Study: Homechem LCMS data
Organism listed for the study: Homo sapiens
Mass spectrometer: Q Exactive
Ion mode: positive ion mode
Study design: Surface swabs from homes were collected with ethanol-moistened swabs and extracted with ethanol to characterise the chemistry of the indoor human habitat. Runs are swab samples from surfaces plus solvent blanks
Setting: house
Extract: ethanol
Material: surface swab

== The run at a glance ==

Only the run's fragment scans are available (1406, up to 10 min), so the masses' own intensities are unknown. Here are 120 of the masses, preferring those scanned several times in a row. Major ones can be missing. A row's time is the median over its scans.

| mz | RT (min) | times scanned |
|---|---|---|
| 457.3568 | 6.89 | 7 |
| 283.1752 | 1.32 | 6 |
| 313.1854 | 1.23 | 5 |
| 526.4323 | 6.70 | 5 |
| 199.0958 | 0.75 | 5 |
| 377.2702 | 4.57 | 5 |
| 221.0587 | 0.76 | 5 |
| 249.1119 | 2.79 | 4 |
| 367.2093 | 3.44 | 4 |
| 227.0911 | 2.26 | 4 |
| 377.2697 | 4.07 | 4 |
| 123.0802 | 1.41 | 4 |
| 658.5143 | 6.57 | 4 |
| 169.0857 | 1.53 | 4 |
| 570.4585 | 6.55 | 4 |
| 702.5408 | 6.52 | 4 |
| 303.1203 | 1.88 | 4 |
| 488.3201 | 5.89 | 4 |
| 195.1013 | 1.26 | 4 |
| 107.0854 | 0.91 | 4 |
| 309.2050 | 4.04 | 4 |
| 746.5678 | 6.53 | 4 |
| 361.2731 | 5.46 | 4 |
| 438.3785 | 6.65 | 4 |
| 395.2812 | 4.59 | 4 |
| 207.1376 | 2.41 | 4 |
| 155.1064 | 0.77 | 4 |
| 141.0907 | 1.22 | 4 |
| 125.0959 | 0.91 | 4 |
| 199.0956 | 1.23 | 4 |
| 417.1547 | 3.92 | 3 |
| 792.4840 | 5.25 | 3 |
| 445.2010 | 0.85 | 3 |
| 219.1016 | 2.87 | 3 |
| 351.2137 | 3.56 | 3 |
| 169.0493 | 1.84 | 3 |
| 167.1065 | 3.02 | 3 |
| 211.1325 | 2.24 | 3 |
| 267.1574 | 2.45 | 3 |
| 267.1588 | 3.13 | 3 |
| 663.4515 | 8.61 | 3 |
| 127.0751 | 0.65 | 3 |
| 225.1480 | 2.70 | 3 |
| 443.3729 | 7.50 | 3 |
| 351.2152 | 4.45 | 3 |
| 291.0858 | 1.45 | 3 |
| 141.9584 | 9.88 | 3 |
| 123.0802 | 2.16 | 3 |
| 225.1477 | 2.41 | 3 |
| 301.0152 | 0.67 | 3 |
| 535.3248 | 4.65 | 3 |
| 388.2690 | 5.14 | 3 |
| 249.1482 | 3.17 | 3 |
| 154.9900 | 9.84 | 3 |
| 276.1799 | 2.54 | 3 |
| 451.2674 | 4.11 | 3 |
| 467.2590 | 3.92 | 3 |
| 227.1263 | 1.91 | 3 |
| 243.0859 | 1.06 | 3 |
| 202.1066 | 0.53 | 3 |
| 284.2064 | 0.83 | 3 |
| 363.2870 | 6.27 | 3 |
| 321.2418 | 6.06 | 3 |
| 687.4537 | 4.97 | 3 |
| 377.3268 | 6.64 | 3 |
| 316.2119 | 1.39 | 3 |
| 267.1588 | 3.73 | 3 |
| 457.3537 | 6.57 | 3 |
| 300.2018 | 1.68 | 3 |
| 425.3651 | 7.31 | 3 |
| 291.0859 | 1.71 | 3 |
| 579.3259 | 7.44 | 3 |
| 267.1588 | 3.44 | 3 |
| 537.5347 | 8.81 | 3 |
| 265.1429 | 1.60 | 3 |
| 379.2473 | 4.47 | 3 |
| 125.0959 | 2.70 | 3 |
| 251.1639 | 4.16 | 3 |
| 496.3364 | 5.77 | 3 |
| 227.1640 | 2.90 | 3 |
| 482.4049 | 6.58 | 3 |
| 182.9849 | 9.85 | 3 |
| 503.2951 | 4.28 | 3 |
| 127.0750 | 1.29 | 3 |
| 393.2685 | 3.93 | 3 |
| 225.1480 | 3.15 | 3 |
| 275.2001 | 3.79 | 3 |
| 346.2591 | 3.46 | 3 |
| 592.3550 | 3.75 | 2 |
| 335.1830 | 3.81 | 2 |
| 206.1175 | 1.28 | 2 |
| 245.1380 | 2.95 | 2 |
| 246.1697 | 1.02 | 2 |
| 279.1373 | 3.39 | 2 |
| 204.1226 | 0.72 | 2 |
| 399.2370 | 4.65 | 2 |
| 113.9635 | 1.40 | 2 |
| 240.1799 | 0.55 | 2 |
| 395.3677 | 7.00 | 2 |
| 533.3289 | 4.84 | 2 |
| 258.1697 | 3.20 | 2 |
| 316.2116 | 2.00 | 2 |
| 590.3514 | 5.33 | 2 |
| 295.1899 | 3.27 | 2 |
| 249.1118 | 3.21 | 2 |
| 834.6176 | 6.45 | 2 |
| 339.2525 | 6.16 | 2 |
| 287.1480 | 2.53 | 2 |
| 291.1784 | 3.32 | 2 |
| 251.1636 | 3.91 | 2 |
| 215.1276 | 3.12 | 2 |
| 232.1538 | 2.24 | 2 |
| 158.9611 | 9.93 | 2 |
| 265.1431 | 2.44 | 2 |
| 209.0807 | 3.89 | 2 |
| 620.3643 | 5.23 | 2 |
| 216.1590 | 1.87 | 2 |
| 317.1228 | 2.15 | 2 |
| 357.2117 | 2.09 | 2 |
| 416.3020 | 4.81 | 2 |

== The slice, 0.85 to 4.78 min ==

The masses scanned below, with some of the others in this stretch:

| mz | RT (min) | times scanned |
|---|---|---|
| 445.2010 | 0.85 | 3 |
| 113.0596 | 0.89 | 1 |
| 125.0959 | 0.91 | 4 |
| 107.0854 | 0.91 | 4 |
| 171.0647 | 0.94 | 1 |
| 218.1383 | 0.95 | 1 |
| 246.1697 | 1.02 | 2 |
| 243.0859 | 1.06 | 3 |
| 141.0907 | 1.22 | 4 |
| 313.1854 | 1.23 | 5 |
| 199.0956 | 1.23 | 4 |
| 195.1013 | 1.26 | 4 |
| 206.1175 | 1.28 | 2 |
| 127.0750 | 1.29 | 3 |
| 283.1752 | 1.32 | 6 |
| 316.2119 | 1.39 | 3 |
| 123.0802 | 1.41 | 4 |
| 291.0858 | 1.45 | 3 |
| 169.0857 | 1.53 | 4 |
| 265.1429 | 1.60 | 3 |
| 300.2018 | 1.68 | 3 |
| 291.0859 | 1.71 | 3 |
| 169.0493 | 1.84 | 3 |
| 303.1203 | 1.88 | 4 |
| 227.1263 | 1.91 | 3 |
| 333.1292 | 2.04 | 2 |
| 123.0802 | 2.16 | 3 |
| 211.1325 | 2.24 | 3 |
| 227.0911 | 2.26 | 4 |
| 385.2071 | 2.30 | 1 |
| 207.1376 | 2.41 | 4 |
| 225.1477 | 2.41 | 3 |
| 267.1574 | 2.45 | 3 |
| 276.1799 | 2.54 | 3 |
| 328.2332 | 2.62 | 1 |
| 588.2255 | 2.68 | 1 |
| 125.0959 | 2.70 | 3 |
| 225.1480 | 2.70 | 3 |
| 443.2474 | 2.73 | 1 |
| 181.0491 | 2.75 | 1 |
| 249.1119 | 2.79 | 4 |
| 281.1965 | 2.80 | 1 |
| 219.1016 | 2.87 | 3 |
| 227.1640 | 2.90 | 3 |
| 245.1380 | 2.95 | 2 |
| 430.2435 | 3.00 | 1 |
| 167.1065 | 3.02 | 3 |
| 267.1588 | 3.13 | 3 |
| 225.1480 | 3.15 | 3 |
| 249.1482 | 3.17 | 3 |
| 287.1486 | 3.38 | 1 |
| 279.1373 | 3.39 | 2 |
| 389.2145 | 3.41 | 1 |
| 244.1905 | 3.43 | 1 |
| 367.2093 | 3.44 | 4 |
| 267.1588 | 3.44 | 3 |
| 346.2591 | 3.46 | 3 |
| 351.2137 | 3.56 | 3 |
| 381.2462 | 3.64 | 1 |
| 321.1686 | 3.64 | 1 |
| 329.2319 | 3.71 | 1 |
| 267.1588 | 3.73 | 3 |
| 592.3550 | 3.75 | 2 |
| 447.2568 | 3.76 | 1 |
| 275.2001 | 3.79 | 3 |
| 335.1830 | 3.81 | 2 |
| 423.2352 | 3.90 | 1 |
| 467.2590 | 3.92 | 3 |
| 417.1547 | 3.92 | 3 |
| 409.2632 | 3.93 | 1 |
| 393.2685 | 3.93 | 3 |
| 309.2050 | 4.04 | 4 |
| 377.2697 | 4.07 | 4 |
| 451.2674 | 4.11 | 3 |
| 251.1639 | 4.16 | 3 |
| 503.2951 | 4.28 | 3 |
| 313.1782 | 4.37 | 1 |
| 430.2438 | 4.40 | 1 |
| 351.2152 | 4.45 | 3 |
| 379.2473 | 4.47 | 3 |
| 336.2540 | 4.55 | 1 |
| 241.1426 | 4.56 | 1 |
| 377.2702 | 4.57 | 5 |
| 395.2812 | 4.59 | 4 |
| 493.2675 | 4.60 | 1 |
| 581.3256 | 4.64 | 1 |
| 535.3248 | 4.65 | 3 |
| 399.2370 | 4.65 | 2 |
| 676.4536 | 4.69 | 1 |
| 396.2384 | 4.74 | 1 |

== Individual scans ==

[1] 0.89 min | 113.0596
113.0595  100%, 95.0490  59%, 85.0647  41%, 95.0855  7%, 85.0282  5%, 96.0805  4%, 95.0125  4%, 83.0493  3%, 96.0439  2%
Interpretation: Likely formula C6H8O2 ([M+H]+, ion C6H9O2+).
Annotated peaks: 113.0595 C6H9O2+ (precursor) | 95.0490 C6H7O+ | 85.0647 C5H9O+ | 85.0282 C4H5O2+ | 83.0493 C5H7O+
Candidates for C6H8O2 [M+H]+, with the chance of each: 3-Methyl-1,2-cyclopentanedione, CC1CCC(=O)C1=O 13% | 4-methyl-2-oxopent-3-enal, CC(C)=CC(=O)C=O 6% | 2-methylpent-2-enedial, CC(C=O)=CCC=O 3% | not listed 78%

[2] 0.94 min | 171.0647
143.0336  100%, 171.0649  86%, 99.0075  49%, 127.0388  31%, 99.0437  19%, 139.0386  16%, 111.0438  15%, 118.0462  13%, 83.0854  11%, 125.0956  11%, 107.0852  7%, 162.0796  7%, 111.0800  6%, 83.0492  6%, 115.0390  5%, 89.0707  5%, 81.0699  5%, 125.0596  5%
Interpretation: The ion is C8H11O4+.
Annotated peaks: 171.0649 C8H11O4+ (precursor) | 143.0336 C6H7O4+ | 139.0386 C7H7O3+ | 127.0388 C6H7O3+ | 125.0596 C7H9O2+ | 115.0390 C5H7O3+ | 111.0438 C6H7O2+ | 99.0437 C5H7O2+ | 99.0075 C4H3O3+ | 83.0854 C6H11+ | 83.0492 C5H7O+ | 81.0699 C6H9+

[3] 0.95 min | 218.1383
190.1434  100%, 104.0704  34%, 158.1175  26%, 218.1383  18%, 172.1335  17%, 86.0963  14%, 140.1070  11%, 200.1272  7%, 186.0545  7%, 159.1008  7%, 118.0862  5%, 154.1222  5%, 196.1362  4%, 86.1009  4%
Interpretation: The ion is C10H20NO4+.
Annotated peaks: 218.1383 C10H20NO4+ (precursor) | 200.1272 C10H18NO3+ | 190.1434 C9H20NO3+ | 172.1335 C9H18NO2+ | 159.1008 C8H15O3+ | 158.1175 C8H16NO2+ | 154.1222 C9H16NO+ | 140.1070 C8H14NO+ | 118.0862 C5H12NO2+ | 104.0704 C4H10NO2+ | 86.0963 C5H12N+

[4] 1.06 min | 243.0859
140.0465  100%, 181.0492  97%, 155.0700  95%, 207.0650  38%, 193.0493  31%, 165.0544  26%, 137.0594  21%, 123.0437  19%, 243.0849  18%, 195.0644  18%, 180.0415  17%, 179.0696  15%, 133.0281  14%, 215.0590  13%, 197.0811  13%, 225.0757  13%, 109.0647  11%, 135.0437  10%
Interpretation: Likely formula C11H14O6 ([M+H]+, ion C11H15O6+). Class: Organooxygen compounds.
Annotated peaks: 243.0849 C11H15O6+ (precursor) | 225.0757 C11H13O5+ | 207.0650 C11H11O4+ | 197.0811 C10H13O4+ | 195.0644 C10H11O4+ | 193.0493 C10H9O4+ | 181.0492 C9H9O4+ | 180.0415 C9H8O4+• | 179.0696 C10H11O3+ | 165.0544 C9H9O3+ | 155.0700 C8H11O3+ | 140.0465 C7H8O3+• | 137.0594 C8H9O2+ | 135.0437 C8H7O2+ | 133.0281 C8H5O2+ | 123.0437 C7H7O2+ | 109.0647 C7H9O+
Candidates for C11H14O6 [M+H]+, with the chance of each: 2,3-dihydroxy-1-(4-hydroxy-3,5-dimethoxyphenyl)propan-1-one, COc1cc(C(=O)C(O)CO)cc(OC)c1O 48% | methyl 2-hydroxy-2-(4-hydroxy-3,5-dimethoxyphenyl)acetate, COC(=O)C(O)c1cc(OC)c(O)c(OC)c1 4% | not listed 48%

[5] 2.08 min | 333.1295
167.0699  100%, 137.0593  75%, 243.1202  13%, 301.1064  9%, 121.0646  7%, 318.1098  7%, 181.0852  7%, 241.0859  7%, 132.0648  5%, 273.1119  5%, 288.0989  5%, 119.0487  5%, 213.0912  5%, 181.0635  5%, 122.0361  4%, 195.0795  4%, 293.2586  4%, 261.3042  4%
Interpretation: Ion formula probably C16H22NaO6+. The call may need more than this one scan.
Annotated peaks: 273.1119 C16H17O4+ | 241.0859 C15H13O3+ | 213.0912 C14H13O2+ | 195.0795 C14H11O+ | 181.0852 C10H13O3+ | 167.0699 C9H11O3+ | 137.0593 C8H9O2+ | 121.0646 C8H9O+ | 119.0487 C8H7O+

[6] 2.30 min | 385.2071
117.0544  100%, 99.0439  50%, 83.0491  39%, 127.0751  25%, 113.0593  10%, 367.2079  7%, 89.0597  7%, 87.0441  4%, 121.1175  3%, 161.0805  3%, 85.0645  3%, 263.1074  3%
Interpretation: Ion formula probably C16H33O10+.
Annotated peaks: 127.0751 C7H11O2+ | 117.0544 C5H9O3+ | 113.0593 C6H9O2+ | 99.0439 C5H7O2+ | 89.0597 C4H9O2+ | 87.0441 C4H7O2+ | 83.0491 C5H7O+

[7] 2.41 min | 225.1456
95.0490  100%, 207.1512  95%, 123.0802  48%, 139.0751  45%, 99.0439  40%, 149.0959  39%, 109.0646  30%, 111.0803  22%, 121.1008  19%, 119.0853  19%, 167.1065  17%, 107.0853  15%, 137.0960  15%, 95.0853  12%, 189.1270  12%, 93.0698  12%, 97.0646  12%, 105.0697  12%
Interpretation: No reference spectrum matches. Formula: undetermined. Small ions: 149.0959 C10H13O+.

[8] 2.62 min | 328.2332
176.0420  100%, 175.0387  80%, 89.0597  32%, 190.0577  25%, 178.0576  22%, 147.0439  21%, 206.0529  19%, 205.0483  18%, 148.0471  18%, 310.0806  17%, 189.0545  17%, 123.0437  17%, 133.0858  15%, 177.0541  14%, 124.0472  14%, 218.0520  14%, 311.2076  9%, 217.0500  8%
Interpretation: Likely formula C14H30O7 ([M+NH4]+, ion C14H34NO7+).

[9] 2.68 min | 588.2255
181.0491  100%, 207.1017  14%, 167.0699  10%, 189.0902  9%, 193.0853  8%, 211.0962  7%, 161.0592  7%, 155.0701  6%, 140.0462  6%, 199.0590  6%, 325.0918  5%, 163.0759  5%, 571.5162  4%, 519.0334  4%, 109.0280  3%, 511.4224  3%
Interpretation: Ion formula probably C26H38NO14+. This scan alone may not settle the call.
Annotated peaks: 325.0918 C15H17O8+ | 211.0962 C11H15O4+ | 207.1017 C12H15O3+ | 199.0590 C9H11O5+ | 193.0853 C11H13O3+ | 189.0902 C12H13O2+ | 181.0491 C9H9O4+ | 167.0699 C9H11O3+ | 163.0759 C10H11O2+ | 161.0592 C10H9O2+ | 155.0701 C8H11O3+

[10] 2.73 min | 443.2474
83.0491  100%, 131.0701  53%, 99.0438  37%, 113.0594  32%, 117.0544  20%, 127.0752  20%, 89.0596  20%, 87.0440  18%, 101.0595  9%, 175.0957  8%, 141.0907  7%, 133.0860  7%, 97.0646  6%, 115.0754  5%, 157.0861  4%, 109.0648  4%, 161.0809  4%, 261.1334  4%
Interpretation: Ion formula probably C19H39O11+.
Annotated peaks: 175.0957 C8H15O4+ | 161.0809 C7H13O4+ | 157.0861 C8H13O3+ | 141.0907 C8H13O2+ | 133.0860 C6H13O3+ | 131.0701 C6H11O3+ | 127.0752 C7H11O2+ | 117.0544 C5H9O3+ | 115.0754 C6H11O2+ | 113.0594 C6H9O2+ | 109.0648 C7H9O+ | 101.0595 C5H9O2+ | 99.0438 C5H7O2+ | 97.0646 C6H9O+ | 89.0596 C4H9O2+ | 87.0440 C4H7O2+ | 83.0491 C5H7O+
Candidates for C19H38O11 [M+H]+, with the chance of each: O=C(O)CCOCCOCCOCCOCCOCCOCCOCCOCCO 11% | not listed 89%

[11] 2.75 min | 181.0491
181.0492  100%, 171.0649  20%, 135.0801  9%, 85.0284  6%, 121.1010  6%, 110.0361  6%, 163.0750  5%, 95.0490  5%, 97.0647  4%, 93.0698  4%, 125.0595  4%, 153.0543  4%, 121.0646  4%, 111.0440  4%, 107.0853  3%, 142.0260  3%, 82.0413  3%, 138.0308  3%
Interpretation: The ion is C9H9O4+.
Annotated peaks: 181.0492 C9H9O4+ (precursor) | 153.0543 C8H9O3+ | 142.0260 C6H6O4+• | 138.0308 C7H6O3+• | 125.0595 C7H9O2+ | 111.0440 C6H7O2+ | 110.0361 C6H6O2+• | 97.0647 C6H9O+ | 95.0490 C6H7O+ | 93.0698 C7H9+ | 85.0284 C4H5O2+

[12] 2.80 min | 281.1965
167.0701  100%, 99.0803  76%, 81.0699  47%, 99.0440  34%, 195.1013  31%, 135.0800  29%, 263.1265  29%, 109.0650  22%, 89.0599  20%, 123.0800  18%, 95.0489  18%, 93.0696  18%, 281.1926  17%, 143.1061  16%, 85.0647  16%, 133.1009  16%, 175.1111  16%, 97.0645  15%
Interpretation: Ion formula probably C13H29O6+. This scan alone may not settle the call.
Annotated peaks: 281.1926 C13H29O6+ (precursor) | 143.1061 C8H15O2+ | 135.0800 C9H11O+ | 133.1009 C10H13+ | 123.0800 C8H11O+ | 109.0650 C7H9O+ | 99.0803 C6H11O+ | 99.0440 C5H7O2+ | 97.0645 C6H9O+ | 95.0489 C6H7O+ | 93.0696 C7H9+ | 89.0599 C4H9O2+ | 85.0647 C5H9O+ | 81.0699 C6H9+

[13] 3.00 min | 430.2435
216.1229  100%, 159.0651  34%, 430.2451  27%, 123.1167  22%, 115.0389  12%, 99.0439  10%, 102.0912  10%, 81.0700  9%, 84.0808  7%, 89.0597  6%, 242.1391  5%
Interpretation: Likely COC(=O)CCC(=O)OCCN1C(C)(C)CC(OC(=O)CCC(=O)OC)CC1(C)C (C21H35NO8, [M+H]+).
Annotated peaks: 430.2451 C21H36NO8+ (precursor) | 242.1391 C12H20NO4+ | 216.1229 C10H18NO4+ | 159.0651 C7H11O4+ (*CCOC(=O)CCC(=O)OC) | 123.1167 C9H15+ | 115.0389 C5H7O3+ (*C(=O)CCC(=O)OC) | 102.0912 C5H12NO+ | 99.0439 C5H7O2+ | 89.0597 C4H9O2+ (*CCC(=O)OC) | 84.0808 C5H10N+ tetrahydropyridinium (piperidine type) | 81.0700 C6H9+
Candidates for C21H35NO8 [M+H]+, with the chance of each: COC(=O)CCC(=O)OCCN1C(C)(C)CC(OC(=O)CCC(=O)OC)CC1(C)C 78% | not listed 22%

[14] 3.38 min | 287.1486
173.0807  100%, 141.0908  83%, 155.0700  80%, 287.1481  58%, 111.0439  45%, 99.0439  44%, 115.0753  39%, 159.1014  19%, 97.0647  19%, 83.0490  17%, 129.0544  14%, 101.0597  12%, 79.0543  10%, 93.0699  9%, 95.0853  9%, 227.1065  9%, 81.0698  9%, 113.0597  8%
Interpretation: Ion formula probably C14H23O6+.
Annotated peaks: 287.1481 C14H23O6+ (precursor) | 173.0807 C8H13O4+ | 159.1014 C8H15O3+ | 155.0700 C8H11O3+ | 141.0908 C8H13O2+ | 129.0544 C6H9O3+ | 115.0753 C6H11O2+ | 113.0597 C6H9O2+ | 111.0439 C6H7O2+ | 101.0597 C5H9O2+ | 99.0439 C5H7O2+ | 97.0647 C6H9O+ | 95.0853 C7H11+ | 93.0699 C7H9+ | 83.0490 C5H7O+ | 81.0698 C6H9+ | 79.0543 C6H7+

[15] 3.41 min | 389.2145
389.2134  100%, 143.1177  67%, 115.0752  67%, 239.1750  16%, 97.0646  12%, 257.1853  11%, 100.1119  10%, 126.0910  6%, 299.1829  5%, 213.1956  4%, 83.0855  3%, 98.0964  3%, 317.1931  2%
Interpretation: Likely formula C15H28N6O6 ([M+H]+, ion C15H29N6O6+). This scan alone may not settle the call.
Annotated peaks: 389.2134 C15H29N6O6+ (precursor) | 299.1829 C12H23N6O3+ | 257.1853 C13H25N2O3+ | 239.1750 C13H23N2O2+ | 213.1956 C12H25N2O+ | 143.1177 C7H15N2O+ | 126.0910 C7H12NO+ | 115.0752 C6H11O2+ | 100.1119 C6H14N+ | 98.0964 C6H12N+ | 97.0646 C6H9O+ | 83.0855 C6H11+

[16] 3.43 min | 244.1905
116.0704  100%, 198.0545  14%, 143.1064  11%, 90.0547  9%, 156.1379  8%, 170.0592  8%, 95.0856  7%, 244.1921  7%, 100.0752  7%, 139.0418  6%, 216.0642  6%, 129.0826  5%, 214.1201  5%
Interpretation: Likely formula C13H25NO3 ([M+H]+, ion C13H26NO3+).
Annotated peaks: 244.1921 C13H26NO3+ (precursor) | 156.1379 C9H18NO+ | 143.1064 C8H15O2+ | 116.0704 C5H10NO2+ | 100.0752 C5H10NO+ | 95.0856 C7H11+ | 90.0547 C3H8NO2+
Candidates for C13H25NO3 [M+H]+, with the chance of each: Val-C8:0, CCCCCCCC(=O)NC(C(=O)O)C(C)C 6% | Ala-C10:0, CCCCCCCCCC(=O)NC(C)C(=O)O 4% | not listed 90%

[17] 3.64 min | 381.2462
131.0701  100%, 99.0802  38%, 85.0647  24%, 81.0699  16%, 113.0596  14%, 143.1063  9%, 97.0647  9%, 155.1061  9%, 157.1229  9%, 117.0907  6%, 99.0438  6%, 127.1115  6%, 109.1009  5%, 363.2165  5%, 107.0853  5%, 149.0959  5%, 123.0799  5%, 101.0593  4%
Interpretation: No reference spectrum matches. Formula candidates: C18H37O8+ 0.31. Small ions: 149.0959 C10H13O+, 143.1063 C8H15O2+, 131.0701 C6H11O3+, 127.1115 C8H15O+, 117.0907 C6H13O2+, 113.0596 C6H9O2+, 109.1009 C8H13+, 107.0853 C8H11+, 99.0802 C6H11O+, 99.0438 C5H7O2+, 97.0647 C6H9O+, 85.0647 C5H9O+, 81.0699 C6H9+.

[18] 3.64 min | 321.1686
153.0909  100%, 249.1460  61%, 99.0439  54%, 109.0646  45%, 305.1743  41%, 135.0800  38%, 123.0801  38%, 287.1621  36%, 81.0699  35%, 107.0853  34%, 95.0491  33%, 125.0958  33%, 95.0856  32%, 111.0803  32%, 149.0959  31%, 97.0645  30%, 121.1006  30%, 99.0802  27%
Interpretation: Ion formula probably C18H25O5+. This ion alone may not settle the call.
Annotated peaks: 153.0909 C9H13O2+ | 149.0959 C10H13O+ | 135.0800 C9H11O+ | 125.0958 C8H13O+ | 123.0801 C8H11O+ | 121.1006 C9H13+ | 111.0803 C7H11O+ | 109.0646 C7H9O+ | 107.0853 C8H11+ | 99.0802 C6H11O+ | 99.0439 C5H7O2+ | 97.0645 C6H9O+ | 95.0856 C7H11+ | 95.0491 C6H7O+ | 81.0699 C6H9+

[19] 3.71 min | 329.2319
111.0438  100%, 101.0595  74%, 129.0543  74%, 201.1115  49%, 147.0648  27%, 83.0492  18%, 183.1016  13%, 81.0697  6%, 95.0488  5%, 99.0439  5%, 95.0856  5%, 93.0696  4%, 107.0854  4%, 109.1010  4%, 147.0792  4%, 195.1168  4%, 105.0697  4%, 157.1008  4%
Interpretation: Likely formula C18H32O5 ([M+H]+, ion C18H33O5+).
Annotated peaks: 201.1115 C10H17O4+ | 183.1016 C10H15O3+ | 147.0648 C6H11O4+ | 129.0543 C6H9O3+ | 111.0438 C6H7O2+ | 107.0854 C8H11+ | 101.0595 C5H9O2+ | 99.0439 C5H7O2+ | 95.0856 C7H11+ | 95.0488 C6H7O+ | 93.0696 C7H9+ | 83.0492 C5H7O+ | 81.0697 C6H9+

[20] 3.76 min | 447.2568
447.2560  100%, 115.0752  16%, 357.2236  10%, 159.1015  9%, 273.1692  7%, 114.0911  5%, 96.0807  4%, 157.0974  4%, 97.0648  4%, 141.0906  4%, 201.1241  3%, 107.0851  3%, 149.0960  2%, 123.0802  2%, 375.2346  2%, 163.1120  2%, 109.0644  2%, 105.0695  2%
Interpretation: Likely formula C20H40O9 ([M+Na]+, ion C20H40NaO9+). This scan alone may not settle the call.
Annotated peaks: 447.2560 C20H40NaO9+ (precursor) | 375.2346 C17H36NaO7+ | 357.2236 C17H34NaO6+ | 273.1692 C14H25O5+ | 163.1120 C11H15O+ | 159.1015 C8H15O3+ | 149.0960 C10H13O+ | 141.0906 C8H13O2+ | 123.0802 C8H11O+ | 115.0752 C6H11O2+ | 109.0644 C7H9O+ | 107.0851 C8H11+ | 105.0695 C8H9+ | 97.0648 C6H9O+
Candidates for C20H40O9 [M+Na]+, with the chance of each: CCC(C)COCCOCCOCCOCCOCCOCCOCCC(=O)O 26% | CCCCCCOCCOCCOCCOCCOCCOCCOCC(=O)O 10% | CCCCCOCCOCCOCCOCCOCCOCCOCCC(=O)O 4% | not listed 60%

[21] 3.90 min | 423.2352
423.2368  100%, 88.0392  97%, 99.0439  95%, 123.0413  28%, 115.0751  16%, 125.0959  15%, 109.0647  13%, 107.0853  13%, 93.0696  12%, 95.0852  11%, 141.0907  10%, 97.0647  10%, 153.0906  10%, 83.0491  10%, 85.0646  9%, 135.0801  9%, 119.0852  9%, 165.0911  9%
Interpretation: Ion formula probably C21H36NaO7+. The call may need more than this one scan.
Annotated peaks: 423.2368 C21H36NaO7+ (precursor) | 165.0911 C10H13O2+ | 153.0906 C9H13O2+ | 141.0907 C8H13O2+ | 135.0801 C9H11O+ | 125.0959 C8H13O+ | 123.0413 C5H8NaO2+ | 119.0852 C9H11+ | 115.0751 C6H11O2+ | 109.0647 C7H9O+ | 107.0853 C8H11+ | 99.0439 C5H7O2+ | 97.0647 C6H9O+ | 95.0852 C7H11+ | 93.0696 C7H9+ | 85.0646 C5H9O+ | 83.0491 C5H7O+

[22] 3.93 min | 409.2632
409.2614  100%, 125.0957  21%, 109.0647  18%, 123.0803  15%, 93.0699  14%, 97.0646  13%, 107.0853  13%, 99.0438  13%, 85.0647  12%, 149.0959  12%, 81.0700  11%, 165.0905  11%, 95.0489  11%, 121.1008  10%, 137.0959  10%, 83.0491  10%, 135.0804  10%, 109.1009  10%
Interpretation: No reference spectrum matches. Formula candidates: C20H41O6S+ 0.46; C21H37N4O2S+ 0.22. Small ions: 149.0959 C10H13O+, 137.0959 C9H13O+, 135.0804 C9H11O+, 125.0957 C8H13O+, 123.0803 C8H11O+, 121.1008 C9H13+, 109.1009 C8H13+, 109.0647 C7H9O+, 107.0853 C8H11+, 99.0438 C5H7O2+, 97.0646 C6H9O+, 95.0489 C6H7O+, 93.0699 C7H9+, 85.0647 C5H9O+, 83.0491 C5H7O+, 81.0700 C6H9+.

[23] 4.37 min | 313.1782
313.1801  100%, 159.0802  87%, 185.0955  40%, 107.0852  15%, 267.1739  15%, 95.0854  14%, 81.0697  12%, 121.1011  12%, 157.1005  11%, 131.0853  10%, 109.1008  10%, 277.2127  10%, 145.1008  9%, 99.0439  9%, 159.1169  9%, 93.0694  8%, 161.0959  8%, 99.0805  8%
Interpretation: Likely formula C20H24O3 ([M+H]+, ion C20H25O3+).
Annotated peaks: 313.1801 C20H25O3+ (precursor) | 267.1739 C19H23O+ | 185.0955 C13H13O+ | 161.0959 C11H13O+ | 159.1169 C12H15+ | 159.0802 C11H11O+ | 157.1005 C12H13+ | 145.1008 C11H13+ | 131.0853 C10H11+ | 121.1011 C9H13+ | 109.1008 C8H13+ | 107.0852 C8H11+ | 99.0805 C6H11O+ | 99.0439 C5H7O2+ | 95.0854 C7H11+ | 93.0694 C7H9+ | 81.0697 C6H9+
Candidates, with the chance of each: Cc1c2c(cc3occc13)C1(C)CCCC(C)(C(=O)O)C1CC2 as [M+H]+ 11% | C=C(CO)c1ccc2c(c1)C(O)CC1C(C)(C(=O)O)CCCC21C as [M+H-H2O]+ 3% | not listed 86%

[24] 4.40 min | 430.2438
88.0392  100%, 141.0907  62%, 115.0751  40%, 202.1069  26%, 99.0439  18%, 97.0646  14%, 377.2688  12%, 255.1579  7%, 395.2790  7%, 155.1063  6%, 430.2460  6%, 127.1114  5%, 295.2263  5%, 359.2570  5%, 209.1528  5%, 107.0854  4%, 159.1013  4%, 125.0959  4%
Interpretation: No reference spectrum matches. Formula candidates: C21H36NO8+ 0.41. Small ions: 155.1063 C9H15O2+, 141.0907 C8H13O2+, 127.1114 C8H15O+, 115.0751 C6H11O2+, 99.0439 C5H7O2+, 97.0646 C6H9O+, 88.0392 C3H6NO2+.

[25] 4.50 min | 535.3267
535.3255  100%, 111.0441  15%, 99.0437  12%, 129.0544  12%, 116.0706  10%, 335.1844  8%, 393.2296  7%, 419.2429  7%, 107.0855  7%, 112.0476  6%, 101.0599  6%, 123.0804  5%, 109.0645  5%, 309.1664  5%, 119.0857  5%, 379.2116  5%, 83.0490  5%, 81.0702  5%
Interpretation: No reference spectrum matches. Formula: undetermined. Small ions: 129.0544 C6H9O3+, 123.0804 C8H11O+, 119.0857 C9H11+, 116.0706 C5H10NO2+, 111.0441 C6H7O2+, 109.0645 C7H9O+, 107.0855 C8H11+, 101.0599 C5H9O2+, 99.0437 C5H7O2+, 83.0490 C5H7O+, 81.0702 C6H9+.

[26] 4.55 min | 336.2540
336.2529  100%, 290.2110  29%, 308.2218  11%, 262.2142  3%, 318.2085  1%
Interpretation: Ion formula probably C20H34NO3+.
Annotated peaks: 336.2529 C20H34NO3+ (precursor) | 308.2218 C18H30NO3+ | 290.2110 C18H28NO2+

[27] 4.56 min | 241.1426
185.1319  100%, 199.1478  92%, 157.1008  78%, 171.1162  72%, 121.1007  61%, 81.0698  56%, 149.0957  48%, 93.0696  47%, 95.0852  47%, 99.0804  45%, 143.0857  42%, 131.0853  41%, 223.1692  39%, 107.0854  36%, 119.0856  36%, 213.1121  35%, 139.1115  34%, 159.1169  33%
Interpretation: Ion formula probably C13H21O4+. This scan alone may not settle the call.
Annotated peaks: 213.1121 C11H17O4+ | 159.1169 C12H15+ | 157.1008 C12H13+ | 149.0957 C10H13O+ | 143.0857 C11H11+ | 139.1115 C9H15O+ | 131.0853 C10H11+ | 121.1007 C9H13+ | 119.0856 C9H11+ | 107.0854 C8H11+ | 99.0804 C6H11O+ | 95.0852 C7H11+ | 93.0696 C7H9+ | 81.0698 C6H9+

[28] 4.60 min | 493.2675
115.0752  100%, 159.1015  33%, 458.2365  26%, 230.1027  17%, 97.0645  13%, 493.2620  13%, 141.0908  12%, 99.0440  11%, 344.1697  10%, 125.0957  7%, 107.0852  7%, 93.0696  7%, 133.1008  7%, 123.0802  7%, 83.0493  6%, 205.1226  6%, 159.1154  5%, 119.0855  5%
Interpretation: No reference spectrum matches. Formula: undetermined. Small ions: 159.1015 C8H15O3+, 141.0908 C8H13O2+, 133.1008 C10H13+, 125.0957 C8H13O+, 123.0802 C8H11O+, 119.0855 C9H11+, 115.0752 C6H11O2+, 107.0852 C8H11+, 99.0440 C5H7O2+, 97.0645 C6H9O+, 93.0696 C7H9+, 83.0493 C5H7O+.

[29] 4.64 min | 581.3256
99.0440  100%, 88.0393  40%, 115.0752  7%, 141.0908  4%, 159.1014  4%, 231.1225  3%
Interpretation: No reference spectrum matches. Formula candidates: C26H49N2O12+ 0.27. Small ions: 115.0752 C6H11O2+, 99.0440 C5H7O2+, 88.0393 C3H6NO2+.

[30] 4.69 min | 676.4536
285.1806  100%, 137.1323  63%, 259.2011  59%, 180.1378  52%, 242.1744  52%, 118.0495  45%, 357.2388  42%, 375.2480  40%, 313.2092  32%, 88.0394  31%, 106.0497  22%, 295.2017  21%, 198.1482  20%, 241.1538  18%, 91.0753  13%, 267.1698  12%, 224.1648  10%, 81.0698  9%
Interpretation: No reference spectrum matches. Formula candidates: C37H62N3O8+ 0.14. Small ions: 137.1323 C10H17+, 118.0495 C4H8NO3+, 106.0497 C3H8NO3+, 91.0753 C4H11O2+, 88.0394 C3H6NO2+, 81.0698 C6H9+.

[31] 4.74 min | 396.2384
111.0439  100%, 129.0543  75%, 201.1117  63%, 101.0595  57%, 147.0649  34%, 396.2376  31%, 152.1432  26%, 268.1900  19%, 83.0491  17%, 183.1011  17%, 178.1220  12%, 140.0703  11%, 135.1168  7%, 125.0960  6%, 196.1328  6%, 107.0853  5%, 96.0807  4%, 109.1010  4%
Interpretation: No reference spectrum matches. Formula candidates: C21H34NO6+ 0.69. Assuming C21H34NO6+: assigned ions: 268.1900 C15H26NO3+, 201.1117 C10H17O4+, 196.1328 C11H18NO2+, 183.1011 C10H15O3+, 178.1220 C11H16NO+, 152.1432 C10H18N+, 147.0649 C6H11O4+, 135.1168 C10H15+, 129.0543 C6H9O3+, 125.0960 C8H13O+, 111.0439 C6H7O2+, 107.0853 C8H11+, 101.0595 C5H9O2+, 83.0491 C5H7O+.

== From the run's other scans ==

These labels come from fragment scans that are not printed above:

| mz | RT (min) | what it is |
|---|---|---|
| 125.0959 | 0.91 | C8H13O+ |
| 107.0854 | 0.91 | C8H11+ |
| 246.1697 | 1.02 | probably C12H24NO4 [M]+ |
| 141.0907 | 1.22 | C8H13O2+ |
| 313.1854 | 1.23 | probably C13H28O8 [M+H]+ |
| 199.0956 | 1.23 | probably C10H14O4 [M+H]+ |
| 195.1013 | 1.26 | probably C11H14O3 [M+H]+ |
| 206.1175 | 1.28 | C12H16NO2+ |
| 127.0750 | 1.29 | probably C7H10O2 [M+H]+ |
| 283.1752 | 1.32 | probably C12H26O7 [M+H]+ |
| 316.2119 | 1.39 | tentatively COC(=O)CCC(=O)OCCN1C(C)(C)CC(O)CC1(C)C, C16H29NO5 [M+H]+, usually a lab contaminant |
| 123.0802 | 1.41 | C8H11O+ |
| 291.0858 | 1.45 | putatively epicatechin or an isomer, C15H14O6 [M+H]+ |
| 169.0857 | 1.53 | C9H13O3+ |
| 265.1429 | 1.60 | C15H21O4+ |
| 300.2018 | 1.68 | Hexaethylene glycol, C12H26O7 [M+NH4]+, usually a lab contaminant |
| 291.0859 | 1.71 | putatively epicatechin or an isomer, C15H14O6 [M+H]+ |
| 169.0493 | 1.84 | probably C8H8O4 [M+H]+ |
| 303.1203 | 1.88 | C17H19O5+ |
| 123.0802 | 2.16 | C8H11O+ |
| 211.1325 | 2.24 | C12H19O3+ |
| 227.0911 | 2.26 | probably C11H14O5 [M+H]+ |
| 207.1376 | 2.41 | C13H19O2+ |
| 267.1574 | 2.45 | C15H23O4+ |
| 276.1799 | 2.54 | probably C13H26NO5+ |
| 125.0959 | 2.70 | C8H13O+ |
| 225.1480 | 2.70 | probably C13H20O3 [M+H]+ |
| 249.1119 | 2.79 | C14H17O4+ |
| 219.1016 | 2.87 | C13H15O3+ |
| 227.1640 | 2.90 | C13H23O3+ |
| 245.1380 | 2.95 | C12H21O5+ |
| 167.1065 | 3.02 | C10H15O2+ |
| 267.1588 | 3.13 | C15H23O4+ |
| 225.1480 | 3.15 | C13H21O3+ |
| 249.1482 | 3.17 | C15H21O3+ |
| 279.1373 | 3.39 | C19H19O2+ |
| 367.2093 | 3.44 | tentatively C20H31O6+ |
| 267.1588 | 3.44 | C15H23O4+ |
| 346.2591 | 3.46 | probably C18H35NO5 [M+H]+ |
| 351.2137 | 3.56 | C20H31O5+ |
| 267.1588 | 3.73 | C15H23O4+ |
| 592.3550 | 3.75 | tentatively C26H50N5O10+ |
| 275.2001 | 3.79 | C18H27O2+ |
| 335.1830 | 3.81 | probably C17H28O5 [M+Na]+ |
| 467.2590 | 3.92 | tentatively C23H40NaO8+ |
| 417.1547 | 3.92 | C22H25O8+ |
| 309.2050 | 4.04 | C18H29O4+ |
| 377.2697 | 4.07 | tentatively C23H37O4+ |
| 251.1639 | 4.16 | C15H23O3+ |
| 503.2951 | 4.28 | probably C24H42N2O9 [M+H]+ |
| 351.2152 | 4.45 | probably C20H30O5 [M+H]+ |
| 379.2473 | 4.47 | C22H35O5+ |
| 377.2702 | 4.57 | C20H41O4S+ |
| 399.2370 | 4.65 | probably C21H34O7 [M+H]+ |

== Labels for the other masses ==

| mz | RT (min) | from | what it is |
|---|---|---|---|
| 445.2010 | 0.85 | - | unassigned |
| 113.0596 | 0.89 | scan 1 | probably C6H8O2 [M+H]+ |
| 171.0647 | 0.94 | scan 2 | C8H11O4+ |
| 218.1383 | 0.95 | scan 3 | C10H20NO4+ |
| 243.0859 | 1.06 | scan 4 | probably C11H14O6 [M+H]+ |
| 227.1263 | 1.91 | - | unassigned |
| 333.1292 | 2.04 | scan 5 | tentatively C16H22NaO6+ |
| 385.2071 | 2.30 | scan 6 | tentatively C16H33O10+ |
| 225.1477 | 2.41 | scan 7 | unassigned |
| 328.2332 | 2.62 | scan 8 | probably C14H30O7 [M+NH4]+ |
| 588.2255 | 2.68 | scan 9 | tentatively C26H38NO14+ |
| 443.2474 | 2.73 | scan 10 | tentatively C19H39O11+ |
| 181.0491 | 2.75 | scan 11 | C9H9O4+ |
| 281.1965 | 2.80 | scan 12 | tentatively C13H29O6+ |
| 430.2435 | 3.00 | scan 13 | likely COC(=O)CCC(=O)OCCN1C(C)(C)CC(OC(=O)CCC(=O)OC)CC1(C)C, C21H35NO8 [M+H]+, usually a lab contaminant |
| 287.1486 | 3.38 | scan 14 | tentatively C14H23O6+ |
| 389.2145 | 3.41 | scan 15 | probably C15H28N6O6 [M+H]+ |
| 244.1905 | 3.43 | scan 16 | probably C13H25NO3 [M+H]+ |
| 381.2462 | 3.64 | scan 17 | unassigned |
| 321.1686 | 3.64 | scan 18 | tentatively C18H25O5+ |
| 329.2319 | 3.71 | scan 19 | probably C18H32O5 [M+H]+ |
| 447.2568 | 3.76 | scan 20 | probably C20H40O9 [M+Na]+ |
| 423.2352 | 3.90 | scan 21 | tentatively C21H36NaO7+ |
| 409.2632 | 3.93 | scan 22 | unassigned |
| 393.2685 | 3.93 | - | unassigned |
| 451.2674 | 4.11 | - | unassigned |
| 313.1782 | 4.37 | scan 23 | probably C20H24O3 [M+H]+ |
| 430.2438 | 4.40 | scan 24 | unassigned |
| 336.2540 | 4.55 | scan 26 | tentatively C20H34NO3+ |
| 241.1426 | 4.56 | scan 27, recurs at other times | tentatively C13H21O4+ (perhaps background, or a peak's tail) |
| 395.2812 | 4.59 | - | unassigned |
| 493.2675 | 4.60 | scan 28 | unassigned |
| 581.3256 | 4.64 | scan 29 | unassigned |
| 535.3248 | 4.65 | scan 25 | unassigned |
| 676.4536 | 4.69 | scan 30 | unassigned |
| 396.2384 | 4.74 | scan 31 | unassigned |